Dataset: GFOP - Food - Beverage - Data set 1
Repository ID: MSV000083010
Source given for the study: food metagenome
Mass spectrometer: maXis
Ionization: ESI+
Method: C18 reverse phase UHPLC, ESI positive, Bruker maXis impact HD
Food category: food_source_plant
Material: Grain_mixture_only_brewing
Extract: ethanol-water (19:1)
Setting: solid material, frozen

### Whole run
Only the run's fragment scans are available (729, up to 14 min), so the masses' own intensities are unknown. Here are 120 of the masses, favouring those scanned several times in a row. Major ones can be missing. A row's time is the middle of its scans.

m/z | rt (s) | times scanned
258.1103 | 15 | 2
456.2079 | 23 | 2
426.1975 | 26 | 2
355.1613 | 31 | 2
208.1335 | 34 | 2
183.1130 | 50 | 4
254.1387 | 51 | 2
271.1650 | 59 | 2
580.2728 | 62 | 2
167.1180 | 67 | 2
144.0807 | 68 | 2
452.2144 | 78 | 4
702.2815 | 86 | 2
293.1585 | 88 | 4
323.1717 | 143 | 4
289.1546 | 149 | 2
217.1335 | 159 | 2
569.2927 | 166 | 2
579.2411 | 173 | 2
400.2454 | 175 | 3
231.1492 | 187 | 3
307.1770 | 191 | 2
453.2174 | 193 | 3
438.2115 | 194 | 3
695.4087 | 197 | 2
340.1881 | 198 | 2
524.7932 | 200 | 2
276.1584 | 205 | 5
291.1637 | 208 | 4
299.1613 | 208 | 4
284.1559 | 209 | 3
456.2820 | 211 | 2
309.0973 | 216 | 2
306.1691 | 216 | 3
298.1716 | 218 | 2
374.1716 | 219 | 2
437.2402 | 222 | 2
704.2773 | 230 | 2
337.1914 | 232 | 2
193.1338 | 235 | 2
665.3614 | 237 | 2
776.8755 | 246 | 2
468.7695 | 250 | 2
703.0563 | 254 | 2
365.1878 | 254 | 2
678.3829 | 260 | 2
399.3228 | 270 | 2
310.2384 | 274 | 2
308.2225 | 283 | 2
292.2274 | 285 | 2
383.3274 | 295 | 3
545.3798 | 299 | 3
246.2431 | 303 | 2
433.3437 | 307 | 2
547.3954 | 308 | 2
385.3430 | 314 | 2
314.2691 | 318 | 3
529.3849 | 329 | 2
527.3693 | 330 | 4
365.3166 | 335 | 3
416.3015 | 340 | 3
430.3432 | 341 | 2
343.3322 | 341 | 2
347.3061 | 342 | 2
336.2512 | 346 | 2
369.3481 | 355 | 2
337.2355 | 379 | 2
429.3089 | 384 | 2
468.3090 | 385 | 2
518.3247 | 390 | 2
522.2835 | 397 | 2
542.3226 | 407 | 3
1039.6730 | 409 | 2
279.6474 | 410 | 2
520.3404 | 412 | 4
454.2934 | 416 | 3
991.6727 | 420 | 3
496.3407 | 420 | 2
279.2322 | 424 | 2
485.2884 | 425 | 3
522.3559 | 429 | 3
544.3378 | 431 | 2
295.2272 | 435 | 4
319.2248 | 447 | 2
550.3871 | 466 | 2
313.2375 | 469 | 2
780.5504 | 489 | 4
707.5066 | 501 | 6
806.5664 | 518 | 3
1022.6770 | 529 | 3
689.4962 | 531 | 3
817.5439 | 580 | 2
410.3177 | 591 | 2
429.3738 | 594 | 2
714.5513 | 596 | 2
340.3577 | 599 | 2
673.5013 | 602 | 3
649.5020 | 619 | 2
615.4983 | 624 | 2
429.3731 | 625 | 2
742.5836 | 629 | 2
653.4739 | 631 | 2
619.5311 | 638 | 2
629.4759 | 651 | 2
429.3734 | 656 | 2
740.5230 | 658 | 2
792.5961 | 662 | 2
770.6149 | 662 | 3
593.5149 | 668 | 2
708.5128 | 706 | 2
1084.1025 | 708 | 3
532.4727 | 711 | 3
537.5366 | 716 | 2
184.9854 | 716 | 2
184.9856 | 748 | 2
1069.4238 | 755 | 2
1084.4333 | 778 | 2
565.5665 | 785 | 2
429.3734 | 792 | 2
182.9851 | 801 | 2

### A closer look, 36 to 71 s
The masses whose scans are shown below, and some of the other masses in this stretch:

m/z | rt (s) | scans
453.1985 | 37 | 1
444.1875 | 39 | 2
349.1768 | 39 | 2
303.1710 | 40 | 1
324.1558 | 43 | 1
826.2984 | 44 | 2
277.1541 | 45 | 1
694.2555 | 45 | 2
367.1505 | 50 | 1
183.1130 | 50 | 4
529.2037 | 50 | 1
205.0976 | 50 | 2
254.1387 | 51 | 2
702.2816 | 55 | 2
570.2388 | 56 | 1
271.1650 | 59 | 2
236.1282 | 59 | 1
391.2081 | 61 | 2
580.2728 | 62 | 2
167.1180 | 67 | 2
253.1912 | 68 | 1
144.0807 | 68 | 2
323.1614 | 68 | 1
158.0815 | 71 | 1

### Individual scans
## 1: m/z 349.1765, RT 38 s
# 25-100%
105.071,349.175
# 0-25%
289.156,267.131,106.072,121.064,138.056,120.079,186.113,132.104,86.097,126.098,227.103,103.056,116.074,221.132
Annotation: Losses from the precursor: C2H4O2 to 289.156. Tentative composition C18H25N2O5+. (p = 0.50)

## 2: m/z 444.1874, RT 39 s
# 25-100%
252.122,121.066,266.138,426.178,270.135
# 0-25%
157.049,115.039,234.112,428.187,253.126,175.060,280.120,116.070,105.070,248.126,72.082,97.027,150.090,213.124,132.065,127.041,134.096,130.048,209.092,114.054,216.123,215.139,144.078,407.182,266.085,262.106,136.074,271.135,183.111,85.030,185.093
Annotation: Losses from the precursor: H2O to 426.178. By mass alone: 121.066 C8H9O+, 116.070 C5H10NO2+, 115.039 C5H7O3+, 114.054 C5H8NO2+, 105.070 C8H9+.

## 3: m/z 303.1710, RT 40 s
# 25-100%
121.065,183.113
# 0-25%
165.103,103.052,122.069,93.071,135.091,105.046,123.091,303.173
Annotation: Composition C17H23N2O3+; not identified further. (p = 0.94)

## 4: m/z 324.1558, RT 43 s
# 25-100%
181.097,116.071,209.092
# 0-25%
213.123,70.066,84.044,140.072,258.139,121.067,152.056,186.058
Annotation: Ion C15H22N3O5+, likely [M+H]+ of C15H21N3O5; structure open. (p = 0.94).
Chance of each structure: O=C1CCC(C(=O)N2CCCC2C(=O)N2CCCC2C(=O)O)N1 as [M+H]+ (in silico) 0.23; Glu-Pro-Pro, NC(CCC(=O)O)C(=O)N1CCCC1C(=O)N1CCCC1C(=O)O as [M+H-H2O]+ 0.05; something else 0.72

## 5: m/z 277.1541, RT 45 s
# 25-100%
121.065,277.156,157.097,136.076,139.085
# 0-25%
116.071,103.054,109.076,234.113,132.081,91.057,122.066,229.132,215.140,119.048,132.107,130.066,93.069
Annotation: By mass alone: 157.097 C7H13N2O2+, 136.076 C8H10NO+, 121.065 C8H9O+, 116.071 C5H10NO2+, 103.054 C8H7+. Candidate ion formulas, none certain: C15H21N2O3+, score 0.50.

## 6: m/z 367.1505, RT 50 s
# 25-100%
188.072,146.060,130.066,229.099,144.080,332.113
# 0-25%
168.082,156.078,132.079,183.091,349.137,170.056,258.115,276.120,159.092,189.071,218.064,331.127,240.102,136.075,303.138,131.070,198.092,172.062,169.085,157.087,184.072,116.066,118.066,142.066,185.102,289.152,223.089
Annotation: Losses from the precursor: H2O + NH3 to 332.113. Composition C17H23N2O7+; not identified further. A better scan would help confirm this.

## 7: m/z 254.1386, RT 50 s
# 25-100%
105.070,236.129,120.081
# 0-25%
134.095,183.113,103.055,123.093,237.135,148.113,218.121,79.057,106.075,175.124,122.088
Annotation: Losses from the precursor: H2O to 236.129. Tentative composition C13H20NO4+. This ion alone may not settle the call. (p = 0.64)

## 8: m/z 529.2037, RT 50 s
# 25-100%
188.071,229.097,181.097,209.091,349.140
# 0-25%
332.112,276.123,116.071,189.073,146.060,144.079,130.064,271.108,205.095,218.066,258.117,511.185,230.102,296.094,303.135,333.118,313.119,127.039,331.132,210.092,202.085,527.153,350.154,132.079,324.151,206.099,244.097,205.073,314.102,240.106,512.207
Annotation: Ion C23H33N2O12+, likely [M+H]+ of C23H32N2O12; structure open. (p = 0.97)

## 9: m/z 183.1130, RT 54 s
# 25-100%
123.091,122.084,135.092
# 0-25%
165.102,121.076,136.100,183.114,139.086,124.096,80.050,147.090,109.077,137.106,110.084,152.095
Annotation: Ion C9H15N2O2+, likely [M+H]+ of C9H14N2O2; structure open. (p = 0.91).
Chance of each structure for C9H14N2O2 [M+H]+: Cc1cnc(C)c(CC(O)CO)n1 (in silico) 0.06; Cc1cnc(CC(O)CO)c(C)n1 (in silico) 0.04; 3-(5,6-dimethylpyrazin-2-yl)propane-1,2-diol, Cc1ncc(CC(O)CO)nc1C (in silico) 0.04; something else 0.86

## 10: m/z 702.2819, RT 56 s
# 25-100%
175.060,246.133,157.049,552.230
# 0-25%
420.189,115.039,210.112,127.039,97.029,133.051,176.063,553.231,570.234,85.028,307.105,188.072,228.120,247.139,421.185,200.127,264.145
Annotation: Ion C28H48NO19+, likely [M+H]+ of C28H47NO19; structure open. (p = 0.84)

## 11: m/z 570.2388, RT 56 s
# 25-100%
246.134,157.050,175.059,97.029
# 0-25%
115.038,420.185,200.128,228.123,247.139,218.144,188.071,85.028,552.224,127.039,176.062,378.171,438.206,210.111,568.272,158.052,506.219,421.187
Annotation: Losses from the precursor: C12H20O10 to 246.134. Ion C23H40NO15+, likely [M+H]+ of C23H39NO15; structure open. (p = 0.78)

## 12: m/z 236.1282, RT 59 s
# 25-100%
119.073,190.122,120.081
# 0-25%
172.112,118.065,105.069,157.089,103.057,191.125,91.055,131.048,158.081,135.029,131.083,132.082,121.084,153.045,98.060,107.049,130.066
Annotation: Ion C13H18NO3+, likely [M+H]+ of C13H17NO3; structure open. (p = 0.93). Class: Carboxylic acids and derivatives.
Chance of each structure for C13H17NO3 [M+H]+: CC(=O)C(C)NC(Cc1ccccc1)C(=O)O (in silico) 0.19; something else 0.81

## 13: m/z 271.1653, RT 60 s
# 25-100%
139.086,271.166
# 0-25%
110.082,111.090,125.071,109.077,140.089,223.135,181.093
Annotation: Candidate ion formulas, none certain: C13H23N2O4+, score 0.32.

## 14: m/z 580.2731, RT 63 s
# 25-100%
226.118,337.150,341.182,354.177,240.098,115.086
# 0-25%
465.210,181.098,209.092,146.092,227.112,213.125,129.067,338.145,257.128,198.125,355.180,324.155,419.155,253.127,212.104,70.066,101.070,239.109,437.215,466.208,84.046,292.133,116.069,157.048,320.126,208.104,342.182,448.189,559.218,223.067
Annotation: By mass alone: 146.092 C5H12N3O2+, 70.066 C4H8N+.

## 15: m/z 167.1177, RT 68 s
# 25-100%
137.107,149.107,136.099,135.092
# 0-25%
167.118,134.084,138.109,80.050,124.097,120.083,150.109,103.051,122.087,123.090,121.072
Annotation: Ion C9H15N2O+, likely [M+H]+ of C9H14N2O; structure open. (p = 0.98).
Chance of each structure for C9H14N2O [M+H]+: 2-(3,5,6-trimethylpyrazin-2-yl)ethanol, Cc1nc(C)c(CCO)nc1C 0.18; something else 0.82

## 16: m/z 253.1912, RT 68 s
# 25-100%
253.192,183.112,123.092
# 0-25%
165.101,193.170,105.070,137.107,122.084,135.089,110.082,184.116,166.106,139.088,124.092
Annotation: Losses from the precursor: C2H4O2 to 193.170. Tentative composition C14H25N2O2+. (p = 0.80).
Chance of each structure for C14H24N2O2 [M+H]+: COC(=O)C(C)c1c(C)nn(CCC(C)C)c1C 0.10; methyl 2-(3,5-dimethyl-1-pentan-3-ylpyrazol-4-yl)propanoate, CCC(CC)n1nc(C)c(C(C)C(=O)OC)c1C 0.03; something else 0.87

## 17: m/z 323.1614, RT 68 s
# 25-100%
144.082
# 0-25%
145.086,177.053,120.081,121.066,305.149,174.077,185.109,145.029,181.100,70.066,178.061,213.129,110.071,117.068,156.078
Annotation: Tentative composition C16H23N2O5+. (p = 0.57)

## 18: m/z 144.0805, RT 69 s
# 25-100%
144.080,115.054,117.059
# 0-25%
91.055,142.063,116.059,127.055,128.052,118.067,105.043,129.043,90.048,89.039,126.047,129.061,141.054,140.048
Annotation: Composition C10H10N+; not identified further. Possibly formed in the source. (p = 0.91)

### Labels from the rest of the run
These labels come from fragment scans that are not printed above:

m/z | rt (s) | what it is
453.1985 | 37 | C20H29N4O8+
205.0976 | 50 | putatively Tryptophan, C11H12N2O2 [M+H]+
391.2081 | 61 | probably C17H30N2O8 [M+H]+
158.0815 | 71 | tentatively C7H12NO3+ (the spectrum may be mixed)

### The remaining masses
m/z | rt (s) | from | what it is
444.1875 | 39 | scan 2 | unassigned
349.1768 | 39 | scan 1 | tentatively C18H25N2O5+
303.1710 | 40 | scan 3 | C17H23N2O3+
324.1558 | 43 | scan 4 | probably C15H21N3O5 [M+H]+
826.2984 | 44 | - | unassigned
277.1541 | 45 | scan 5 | unassigned
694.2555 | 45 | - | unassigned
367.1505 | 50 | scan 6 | probably C17H23N2O7+
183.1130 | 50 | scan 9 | probably C9H14N2O2 [M+H]+
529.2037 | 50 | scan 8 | probably C23H32N2O12 [M+H]+
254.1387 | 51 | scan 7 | tentatively C13H20NO4+
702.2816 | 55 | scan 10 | probably C28H47NO19 [M+H]+
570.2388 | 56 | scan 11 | probably C23H39NO15 [M+H]+
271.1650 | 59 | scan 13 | unassigned
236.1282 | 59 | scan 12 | probably C13H17NO3 [M+H]+
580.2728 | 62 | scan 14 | unassigned
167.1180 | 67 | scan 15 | probably C9H14N2O [M+H]+
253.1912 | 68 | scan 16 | tentatively C14H25N2O2+
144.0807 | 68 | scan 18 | probably C10H10N+
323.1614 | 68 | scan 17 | tentatively C16H23N2O5+